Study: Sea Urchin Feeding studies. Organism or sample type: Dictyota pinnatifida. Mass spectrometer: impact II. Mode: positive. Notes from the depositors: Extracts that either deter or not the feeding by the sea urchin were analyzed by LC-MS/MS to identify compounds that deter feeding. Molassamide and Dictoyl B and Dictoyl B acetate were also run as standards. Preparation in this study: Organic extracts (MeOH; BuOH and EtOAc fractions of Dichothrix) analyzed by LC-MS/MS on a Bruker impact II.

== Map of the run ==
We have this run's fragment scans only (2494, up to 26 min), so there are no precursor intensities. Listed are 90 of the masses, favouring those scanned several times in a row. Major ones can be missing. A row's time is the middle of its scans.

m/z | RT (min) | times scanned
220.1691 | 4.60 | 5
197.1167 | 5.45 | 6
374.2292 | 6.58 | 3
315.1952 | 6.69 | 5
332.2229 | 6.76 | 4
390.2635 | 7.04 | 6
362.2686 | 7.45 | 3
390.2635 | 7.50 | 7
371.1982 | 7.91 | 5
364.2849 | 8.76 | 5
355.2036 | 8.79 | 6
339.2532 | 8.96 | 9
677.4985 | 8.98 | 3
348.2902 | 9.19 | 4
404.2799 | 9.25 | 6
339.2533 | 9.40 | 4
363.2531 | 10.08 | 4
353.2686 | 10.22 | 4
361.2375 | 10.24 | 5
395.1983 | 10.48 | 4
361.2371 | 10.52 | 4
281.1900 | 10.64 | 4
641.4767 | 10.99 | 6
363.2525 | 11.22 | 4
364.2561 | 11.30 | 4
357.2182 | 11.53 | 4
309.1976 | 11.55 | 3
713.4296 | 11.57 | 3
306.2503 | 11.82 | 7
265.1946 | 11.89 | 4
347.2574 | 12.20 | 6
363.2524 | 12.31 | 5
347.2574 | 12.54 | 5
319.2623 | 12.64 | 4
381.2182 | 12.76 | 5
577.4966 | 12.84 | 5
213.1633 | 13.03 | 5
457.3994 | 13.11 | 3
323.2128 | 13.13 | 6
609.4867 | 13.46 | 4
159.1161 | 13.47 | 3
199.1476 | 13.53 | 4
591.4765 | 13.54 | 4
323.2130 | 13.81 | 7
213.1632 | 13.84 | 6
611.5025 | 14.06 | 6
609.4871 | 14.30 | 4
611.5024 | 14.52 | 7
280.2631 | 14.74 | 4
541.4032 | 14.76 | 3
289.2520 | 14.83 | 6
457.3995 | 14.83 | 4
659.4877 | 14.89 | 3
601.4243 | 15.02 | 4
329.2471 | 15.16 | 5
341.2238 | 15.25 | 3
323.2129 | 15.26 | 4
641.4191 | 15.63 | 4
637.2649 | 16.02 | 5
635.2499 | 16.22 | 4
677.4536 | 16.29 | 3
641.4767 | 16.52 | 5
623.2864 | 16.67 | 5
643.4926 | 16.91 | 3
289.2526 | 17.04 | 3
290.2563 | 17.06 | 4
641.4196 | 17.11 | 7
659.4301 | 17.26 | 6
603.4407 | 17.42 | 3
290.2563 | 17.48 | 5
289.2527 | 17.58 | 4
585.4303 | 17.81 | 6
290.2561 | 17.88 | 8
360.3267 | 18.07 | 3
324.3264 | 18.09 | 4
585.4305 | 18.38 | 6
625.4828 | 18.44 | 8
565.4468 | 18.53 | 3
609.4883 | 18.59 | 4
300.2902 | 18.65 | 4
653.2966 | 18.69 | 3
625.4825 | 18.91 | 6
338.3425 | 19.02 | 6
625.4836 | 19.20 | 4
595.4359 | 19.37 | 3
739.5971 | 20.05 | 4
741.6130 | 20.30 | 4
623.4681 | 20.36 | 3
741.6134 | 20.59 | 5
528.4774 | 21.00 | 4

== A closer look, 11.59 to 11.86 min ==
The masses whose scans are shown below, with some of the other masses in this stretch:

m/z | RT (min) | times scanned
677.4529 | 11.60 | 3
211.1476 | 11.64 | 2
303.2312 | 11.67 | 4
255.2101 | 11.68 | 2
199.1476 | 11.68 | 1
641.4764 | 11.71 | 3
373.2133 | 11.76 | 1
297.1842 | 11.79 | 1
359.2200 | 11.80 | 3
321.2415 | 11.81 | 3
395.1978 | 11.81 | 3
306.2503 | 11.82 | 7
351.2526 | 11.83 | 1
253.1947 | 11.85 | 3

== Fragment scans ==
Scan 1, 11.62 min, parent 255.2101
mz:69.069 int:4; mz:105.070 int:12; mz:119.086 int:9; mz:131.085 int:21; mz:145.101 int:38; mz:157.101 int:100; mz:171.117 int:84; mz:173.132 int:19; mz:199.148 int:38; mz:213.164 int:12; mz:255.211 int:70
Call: Composition C19H27+; not identified further.
Fragment ions: m/z 255.211 precursor; m/z 213.164 C16H21+ (C3H6 lost); m/z 119.086 C9H11+ (C10H16 lost); m/z 105.070 C8H9+ (C11H18 lost); m/z 69.069 C5H9+ (C14H18 lost)

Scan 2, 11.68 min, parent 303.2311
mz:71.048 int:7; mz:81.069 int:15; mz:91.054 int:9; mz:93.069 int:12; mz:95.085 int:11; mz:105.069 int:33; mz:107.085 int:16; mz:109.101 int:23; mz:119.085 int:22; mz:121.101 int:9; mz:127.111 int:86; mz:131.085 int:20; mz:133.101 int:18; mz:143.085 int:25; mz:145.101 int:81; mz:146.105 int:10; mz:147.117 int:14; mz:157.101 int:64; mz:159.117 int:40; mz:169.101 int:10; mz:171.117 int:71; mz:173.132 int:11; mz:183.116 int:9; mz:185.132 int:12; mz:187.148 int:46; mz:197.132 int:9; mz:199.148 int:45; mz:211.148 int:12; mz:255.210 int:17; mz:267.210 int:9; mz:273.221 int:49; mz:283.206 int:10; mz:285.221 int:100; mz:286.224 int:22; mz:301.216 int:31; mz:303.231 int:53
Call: Composition C20H31O2+; not identified further.
Fragment ions: m/z 303.231 precursor; m/z 285.221 C20H29O+ (H2O lost); m/z 273.221 C19H29O+ (CH2O lost); m/z 267.210 C20H27+ (2 H2O lost); m/z 255.210 C19H27+ (CH4O2 lost); m/z 119.085 C9H11+ (C11H20O2 lost); m/z 109.101 C8H13+ (C12H18O2 lost); m/z 107.085 C8H11+ (C12H20O2 lost); m/z 105.069 C8H9+ (C12H22O2 lost); m/z 95.085 C7H11+; m/z 93.069 C7H9+; m/z 91.054 C7H7+; m/z 81.069 C6H9+; m/z 71.048 C4H7O+

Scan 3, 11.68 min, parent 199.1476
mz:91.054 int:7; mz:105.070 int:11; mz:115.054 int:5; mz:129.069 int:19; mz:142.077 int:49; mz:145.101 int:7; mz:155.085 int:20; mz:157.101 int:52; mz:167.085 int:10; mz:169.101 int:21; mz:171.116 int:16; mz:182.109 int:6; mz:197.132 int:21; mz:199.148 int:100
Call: Composition C15H19+; not identified further.
Fragment ions: m/z 155.085 C12H11+ (C3H8 lost); m/z 142.077 C11H10+•; m/z 129.069 C10H9+ (C5H10 lost); m/z 115.054 C9H7+ (C6H12 lost); m/z 105.070 C8H9+ (C7H10 lost); m/z 91.054 C7H7+ (C8H12 lost)

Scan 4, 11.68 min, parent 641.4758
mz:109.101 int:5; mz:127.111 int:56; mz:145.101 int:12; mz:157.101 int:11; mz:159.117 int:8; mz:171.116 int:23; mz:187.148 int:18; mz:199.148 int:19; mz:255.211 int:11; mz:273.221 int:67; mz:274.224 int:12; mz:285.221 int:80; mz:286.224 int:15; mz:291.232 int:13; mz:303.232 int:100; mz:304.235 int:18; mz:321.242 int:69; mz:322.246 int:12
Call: Composition C40H65O6+; not identified further.
Fragment ions: m/z 321.242 C20H33O3+; m/z 303.232 C20H31O2+; m/z 291.232 C19H31O2+; m/z 285.221 C20H29O+; m/z 273.221 C19H29O+; m/z 255.211 C19H27+; m/z 109.101 C8H13+

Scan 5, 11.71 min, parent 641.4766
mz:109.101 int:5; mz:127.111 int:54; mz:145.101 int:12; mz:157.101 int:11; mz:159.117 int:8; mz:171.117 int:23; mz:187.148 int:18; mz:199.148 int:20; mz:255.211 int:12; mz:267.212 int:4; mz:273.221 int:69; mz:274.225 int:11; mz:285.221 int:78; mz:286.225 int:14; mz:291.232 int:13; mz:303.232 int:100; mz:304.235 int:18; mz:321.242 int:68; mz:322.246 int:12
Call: Composition C40H65O6+; not identified further.
Fragment ions: m/z 321.242 C20H33O3+; m/z 303.232 C20H31O2+; m/z 291.232 C19H31O2+; m/z 285.221 C20H29O+; m/z 273.221 C19H29O+; m/z 255.211 C19H27+; m/z 109.101 C8H13+

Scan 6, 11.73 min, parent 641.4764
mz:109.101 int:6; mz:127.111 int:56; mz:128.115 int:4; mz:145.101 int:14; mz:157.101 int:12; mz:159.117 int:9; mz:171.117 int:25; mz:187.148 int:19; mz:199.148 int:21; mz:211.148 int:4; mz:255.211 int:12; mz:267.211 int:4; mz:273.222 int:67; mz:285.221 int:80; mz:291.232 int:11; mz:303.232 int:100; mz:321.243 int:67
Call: Composition C40H65O6+; not identified further.
Fragment ions: m/z 321.243 C20H33O3+; m/z 303.232 C20H31O2+; m/z 291.232 C19H31O2+; m/z 285.221 C20H29O+; m/z 273.222 C19H29O+; m/z 255.211 C19H27+; m/z 109.101 C8H13+

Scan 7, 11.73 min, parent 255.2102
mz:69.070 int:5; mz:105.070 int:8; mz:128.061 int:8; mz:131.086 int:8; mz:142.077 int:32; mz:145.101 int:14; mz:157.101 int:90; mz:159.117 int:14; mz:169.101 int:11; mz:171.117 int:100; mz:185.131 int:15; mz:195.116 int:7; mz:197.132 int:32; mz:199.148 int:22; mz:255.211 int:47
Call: Composition C19H27+; not identified further.
Fragment ions: m/z 255.211 precursor; m/z 142.077 C11H10+•; m/z 105.070 C8H9+ (C11H18 lost); m/z 69.070 C5H9+ (C14H18 lost)

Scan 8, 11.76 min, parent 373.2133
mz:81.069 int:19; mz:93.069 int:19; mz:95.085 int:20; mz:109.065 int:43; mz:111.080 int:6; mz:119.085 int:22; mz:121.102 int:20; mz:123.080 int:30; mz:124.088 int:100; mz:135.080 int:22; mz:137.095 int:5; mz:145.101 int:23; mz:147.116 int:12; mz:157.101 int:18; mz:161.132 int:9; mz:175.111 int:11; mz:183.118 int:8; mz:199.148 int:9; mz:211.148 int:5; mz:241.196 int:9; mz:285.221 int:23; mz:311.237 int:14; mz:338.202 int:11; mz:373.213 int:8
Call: By mass alone: 161.132 C12H17+, 135.080 C9H11O+, 123.080 C8H11O+, 119.085 C9H11+, 109.065 C7H9O+, 95.085 C7H11+, 93.069 C7H9+, 81.069 C6H9+.

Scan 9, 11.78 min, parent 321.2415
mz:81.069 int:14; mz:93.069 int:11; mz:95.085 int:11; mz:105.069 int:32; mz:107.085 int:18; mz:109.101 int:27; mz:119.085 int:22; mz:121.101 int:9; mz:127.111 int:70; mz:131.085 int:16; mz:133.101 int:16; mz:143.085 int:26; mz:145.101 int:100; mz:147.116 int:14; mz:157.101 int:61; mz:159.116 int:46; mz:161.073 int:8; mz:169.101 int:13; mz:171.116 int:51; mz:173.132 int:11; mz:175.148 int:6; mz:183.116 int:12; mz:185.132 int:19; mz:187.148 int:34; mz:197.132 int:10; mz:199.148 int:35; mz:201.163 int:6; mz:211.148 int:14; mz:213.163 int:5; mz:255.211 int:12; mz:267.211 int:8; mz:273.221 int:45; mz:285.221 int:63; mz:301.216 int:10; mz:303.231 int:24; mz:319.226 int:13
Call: Composition C20H33O3+; not identified further.
Fragment ions: m/z 303.231 C20H31O2+ (H2O lost); m/z 285.221 C20H29O+ (2 H2O lost); m/z 273.221 C19H29O+ (CH4O2 lost); m/z 267.211 C20H27+ (3 H2O lost); m/z 255.211 C19H27+; m/z 201.163 C15H21+ (C5H12O3 lost); m/z 175.148 C13H19+ (C7H14O3 lost); m/z 119.085 C9H11+; m/z 109.101 C8H13+; m/z 107.085 C8H11+; m/z 105.069 C8H9+; m/z 95.085 C7H11+; m/z 93.069 C7H9+; m/z 81.069 C6H9+

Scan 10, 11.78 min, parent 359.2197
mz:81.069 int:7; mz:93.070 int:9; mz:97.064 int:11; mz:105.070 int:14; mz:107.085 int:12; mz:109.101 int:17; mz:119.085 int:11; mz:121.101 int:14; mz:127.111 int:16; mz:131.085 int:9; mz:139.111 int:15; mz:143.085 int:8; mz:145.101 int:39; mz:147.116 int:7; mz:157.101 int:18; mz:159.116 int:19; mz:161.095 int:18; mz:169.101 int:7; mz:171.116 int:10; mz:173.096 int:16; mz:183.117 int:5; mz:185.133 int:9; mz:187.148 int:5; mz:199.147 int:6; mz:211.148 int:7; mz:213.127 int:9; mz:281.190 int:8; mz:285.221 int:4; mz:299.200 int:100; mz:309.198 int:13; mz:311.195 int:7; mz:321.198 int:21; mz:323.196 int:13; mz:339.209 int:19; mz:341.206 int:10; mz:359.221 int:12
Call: Composition C22H31O4+; not identified further.
Fragment ions: m/z 359.221 precursor; m/z 299.200 C20H27O2+ (C2H4O2 lost); m/z 285.221 C20H29O+ (C2H2O3 lost); m/z 281.190 C20H25O+ (C2H6O3 lost); m/z 213.127 C15H17O+ (C7H14O3 lost); m/z 173.096 C12H13O+ (C10H18O3 lost); m/z 161.095 C11H13O+ (C11H18O3 lost); m/z 139.111 C9H15O+; m/z 119.085 C9H11+; m/z 109.101 C8H13+; m/z 107.085 C8H11+; m/z 105.070 C8H9+; m/z 97.064 C6H9O+; m/z 93.070 C7H9+; m/z 81.069 C6H9+

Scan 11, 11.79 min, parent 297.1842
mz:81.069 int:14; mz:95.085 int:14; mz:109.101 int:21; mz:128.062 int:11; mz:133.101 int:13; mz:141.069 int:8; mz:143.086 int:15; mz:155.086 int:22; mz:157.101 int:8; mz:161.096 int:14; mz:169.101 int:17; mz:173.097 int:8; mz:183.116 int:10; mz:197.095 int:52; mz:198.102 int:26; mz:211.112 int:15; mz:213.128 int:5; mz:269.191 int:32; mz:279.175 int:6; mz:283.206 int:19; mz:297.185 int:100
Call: Best ion formula, uncertain: C20H25O2+. Possibly formed in the source.
Fragment ions: m/z 297.185 precursor; m/z 279.175 C20H23O+ (H2O lost); m/z 197.095 C14H13O+ (C6H12O lost); m/z 161.096 C11H13O+ (C9H12O lost); m/z 155.086 C12H11+ (C8H14O2 lost); m/z 141.069 C11H9+ (C9H16O2 lost); m/z 128.062 C10H8+•; m/z 109.101 C8H13+ (C12H12O2 lost); m/z 95.085 C7H11+; m/z 81.069 C6H9+

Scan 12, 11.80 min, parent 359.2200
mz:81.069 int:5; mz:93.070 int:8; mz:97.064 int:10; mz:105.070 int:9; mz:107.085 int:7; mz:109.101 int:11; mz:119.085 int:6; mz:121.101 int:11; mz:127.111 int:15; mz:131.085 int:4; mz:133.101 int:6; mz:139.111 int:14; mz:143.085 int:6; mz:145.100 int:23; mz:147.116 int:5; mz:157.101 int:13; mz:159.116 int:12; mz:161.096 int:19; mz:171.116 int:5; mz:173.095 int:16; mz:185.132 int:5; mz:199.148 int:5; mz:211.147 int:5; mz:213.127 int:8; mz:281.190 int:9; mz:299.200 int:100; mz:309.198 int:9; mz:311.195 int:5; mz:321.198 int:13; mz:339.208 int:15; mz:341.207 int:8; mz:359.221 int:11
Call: Composition C22H31O4+; not identified further.
Fragment ions: m/z 359.221 precursor; m/z 299.200 C20H27O2+ (C2H4O2 lost); m/z 281.190 C20H25O+ (C2H6O3 lost); m/z 213.127 C15H17O+ (C7H14O3 lost); m/z 173.095 C12H13O+ (C10H18O3 lost); m/z 161.096 C11H13O+ (C11H18O3 lost); m/z 139.111 C9H15O+; m/z 119.085 C9H11+; m/z 109.101 C8H13+; m/z 107.085 C8H11+; m/z 105.070 C8H9+; m/z 97.064 C6H9O+; m/z 93.070 C7H9+; m/z 81.069 C6H9+

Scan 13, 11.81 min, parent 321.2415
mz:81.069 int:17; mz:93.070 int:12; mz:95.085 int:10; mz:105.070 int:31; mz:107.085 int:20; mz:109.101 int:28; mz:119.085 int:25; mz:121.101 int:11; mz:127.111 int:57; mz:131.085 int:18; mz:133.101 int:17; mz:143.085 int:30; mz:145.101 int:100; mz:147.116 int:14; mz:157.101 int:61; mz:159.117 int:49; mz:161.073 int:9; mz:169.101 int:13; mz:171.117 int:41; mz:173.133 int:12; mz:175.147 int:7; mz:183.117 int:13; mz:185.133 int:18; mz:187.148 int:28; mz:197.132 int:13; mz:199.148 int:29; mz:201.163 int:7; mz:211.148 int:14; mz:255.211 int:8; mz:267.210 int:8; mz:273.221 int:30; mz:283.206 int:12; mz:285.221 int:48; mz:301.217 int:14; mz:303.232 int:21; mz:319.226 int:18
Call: Composition C20H33O3+; not identified further.
Fragment ions: m/z 303.232 C20H31O2+ (H2O lost); m/z 285.221 C20H29O+ (2 H2O lost); m/z 273.221 C19H29O+ (CH4O2 lost); m/z 267.210 C20H27+ (3 H2O lost); m/z 255.211 C19H27+; m/z 201.163 C15H21+ (C5H12O3 lost); m/z 175.147 C13H19+ (C7H14O3 lost); m/z 119.085 C9H11+; m/z 109.101 C8H13+; m/z 107.085 C8H11+; m/z 105.070 C8H9+; m/z 95.085 C7H11+; m/z 93.070 C7H9+; m/z 81.069 C6H9+

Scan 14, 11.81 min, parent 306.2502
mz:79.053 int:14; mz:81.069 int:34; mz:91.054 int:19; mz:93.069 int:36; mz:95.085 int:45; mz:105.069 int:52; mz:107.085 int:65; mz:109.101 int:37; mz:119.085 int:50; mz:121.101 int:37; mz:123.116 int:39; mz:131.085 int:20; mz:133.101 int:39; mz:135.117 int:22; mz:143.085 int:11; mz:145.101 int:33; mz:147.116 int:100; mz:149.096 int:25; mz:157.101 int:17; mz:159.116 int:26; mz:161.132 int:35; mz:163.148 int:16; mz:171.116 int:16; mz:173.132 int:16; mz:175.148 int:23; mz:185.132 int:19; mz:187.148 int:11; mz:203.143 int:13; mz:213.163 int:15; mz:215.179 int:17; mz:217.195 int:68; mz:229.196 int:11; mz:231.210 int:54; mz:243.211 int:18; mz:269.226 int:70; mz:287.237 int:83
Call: By mass alone: 123.116 C9H15+, 109.101 C8H13+, 105.069 C8H9+, 95.085 C7H11+, 93.069 C7H9+, 91.054 C7H7+, 81.069 C6H9+, 79.053 C6H7+.

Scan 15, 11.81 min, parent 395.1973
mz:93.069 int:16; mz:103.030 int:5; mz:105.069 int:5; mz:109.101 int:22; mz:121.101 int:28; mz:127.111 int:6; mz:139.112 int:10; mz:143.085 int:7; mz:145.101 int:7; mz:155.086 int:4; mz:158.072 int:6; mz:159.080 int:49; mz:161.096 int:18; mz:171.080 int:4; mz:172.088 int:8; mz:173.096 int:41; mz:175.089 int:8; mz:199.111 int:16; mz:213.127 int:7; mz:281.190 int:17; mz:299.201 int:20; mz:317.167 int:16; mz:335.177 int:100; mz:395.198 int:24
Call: Candidate ion formulas, none certain: C21H32O5P+, score 0.15. Precursor loses C2H4O2 to 335.177. By mass alone: 139.112 C9H15O+, 109.101 C8H13+, 105.069 C8H9+, 93.069 C7H9+.

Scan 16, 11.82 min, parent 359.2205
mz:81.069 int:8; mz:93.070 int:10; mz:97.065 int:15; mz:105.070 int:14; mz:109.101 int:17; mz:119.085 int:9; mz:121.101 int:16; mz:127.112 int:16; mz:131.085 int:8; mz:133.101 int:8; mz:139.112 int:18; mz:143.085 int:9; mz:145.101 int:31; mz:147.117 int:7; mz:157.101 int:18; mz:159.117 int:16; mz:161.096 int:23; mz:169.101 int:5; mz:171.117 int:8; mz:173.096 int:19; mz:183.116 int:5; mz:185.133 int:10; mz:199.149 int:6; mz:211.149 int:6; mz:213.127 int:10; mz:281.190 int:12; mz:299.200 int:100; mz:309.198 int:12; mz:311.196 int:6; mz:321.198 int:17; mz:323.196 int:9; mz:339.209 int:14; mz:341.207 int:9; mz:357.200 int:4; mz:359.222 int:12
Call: Composition C22H31O4+; not identified further.
Fragment ions: m/z 359.222 precursor; m/z 299.200 C20H27O2+ (C2H4O2 lost); m/z 281.190 C20H25O+ (C2H6O3 lost); m/z 213.127 C15H17O+ (C7H14O3 lost); m/z 173.096 C12H13O+ (C10H18O3 lost); m/z 161.096 C11H13O+ (C11H18O3 lost); m/z 139.112 C9H15O+; m/z 119.085 C9H11+; m/z 109.101 C8H13+; m/z 105.070 C8H9+; m/z 97.065 C6H9O+; m/z 93.070 C7H9+; m/z 81.069 C6H9+

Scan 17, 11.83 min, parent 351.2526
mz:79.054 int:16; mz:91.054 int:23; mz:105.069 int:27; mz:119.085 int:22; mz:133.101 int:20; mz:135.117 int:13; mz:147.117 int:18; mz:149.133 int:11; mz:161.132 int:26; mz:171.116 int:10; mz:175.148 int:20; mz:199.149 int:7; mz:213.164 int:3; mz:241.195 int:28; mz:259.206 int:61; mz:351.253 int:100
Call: C21H35O4+; most likely C21H34O4 as [M+H]+. No structure assigned.
Fragment ions: m/z 351.253 precursor; m/z 259.206 C18H27O+ (C3H8O3 lost); m/z 241.195 C18H25+; m/z 175.148 C13H19+ (C8H16O4 lost); m/z 161.132 C12H17+ (C9H18O4 lost); m/z 149.133 C11H17+; m/z 135.117 C10H15+; m/z 119.085 C9H11+; m/z 105.069 C8H9+; m/z 91.054 C7H7+; m/z 79.054 C6H7+

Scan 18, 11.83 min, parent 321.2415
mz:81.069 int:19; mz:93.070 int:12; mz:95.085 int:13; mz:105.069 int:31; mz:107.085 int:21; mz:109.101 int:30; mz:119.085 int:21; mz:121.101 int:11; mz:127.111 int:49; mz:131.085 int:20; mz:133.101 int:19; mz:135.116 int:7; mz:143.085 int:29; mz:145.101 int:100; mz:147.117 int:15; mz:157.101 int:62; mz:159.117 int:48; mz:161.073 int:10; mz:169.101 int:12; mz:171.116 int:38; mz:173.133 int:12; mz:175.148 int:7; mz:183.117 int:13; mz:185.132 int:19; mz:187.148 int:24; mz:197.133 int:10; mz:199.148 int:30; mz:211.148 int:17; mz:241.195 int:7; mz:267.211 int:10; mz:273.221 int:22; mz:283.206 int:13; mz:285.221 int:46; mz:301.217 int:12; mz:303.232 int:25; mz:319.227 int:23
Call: Composition C20H33O3+; not identified further.
Fragment ions: m/z 303.232 C20H31O2+ (H2O lost); m/z 285.221 C20H29O+ (2 H2O lost); m/z 273.221 C19H29O+ (CH4O2 lost); m/z 267.211 C20H27+ (3 H2O lost); m/z 241.195 C18H25+; m/z 175.148 C13H19+ (C7H14O3 lost); m/z 135.116 C10H15+ (C10H18O3 lost); m/z 119.085 C9H11+; m/z 109.101 C8H13+; m/z 107.085 C8H11+; m/z 105.069 C8H9+; m/z 95.085 C7H11+; m/z 93.070 C7H9+; m/z 81.069 C6H9+

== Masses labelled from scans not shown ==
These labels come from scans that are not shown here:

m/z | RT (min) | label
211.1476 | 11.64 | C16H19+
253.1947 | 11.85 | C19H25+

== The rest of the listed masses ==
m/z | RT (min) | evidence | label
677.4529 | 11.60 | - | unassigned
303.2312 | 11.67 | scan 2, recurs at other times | C20H31O2+ (perhaps background, or a peak's tail)
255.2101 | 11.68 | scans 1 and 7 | C19H27+
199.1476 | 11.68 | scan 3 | C15H19+
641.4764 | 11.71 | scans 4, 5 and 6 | C40H65O6+
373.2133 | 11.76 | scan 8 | unassigned
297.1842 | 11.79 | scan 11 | tentatively C20H25O2+
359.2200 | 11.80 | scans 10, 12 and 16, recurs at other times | C22H31O4+ (perhaps background, or a peak's tail)
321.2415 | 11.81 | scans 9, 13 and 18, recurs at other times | C20H33O3+ (perhaps background, or a peak's tail)
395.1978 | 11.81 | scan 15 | unassigned
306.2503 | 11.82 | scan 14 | unassigned
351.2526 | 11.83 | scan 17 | probably C21H34O4 [M+H]+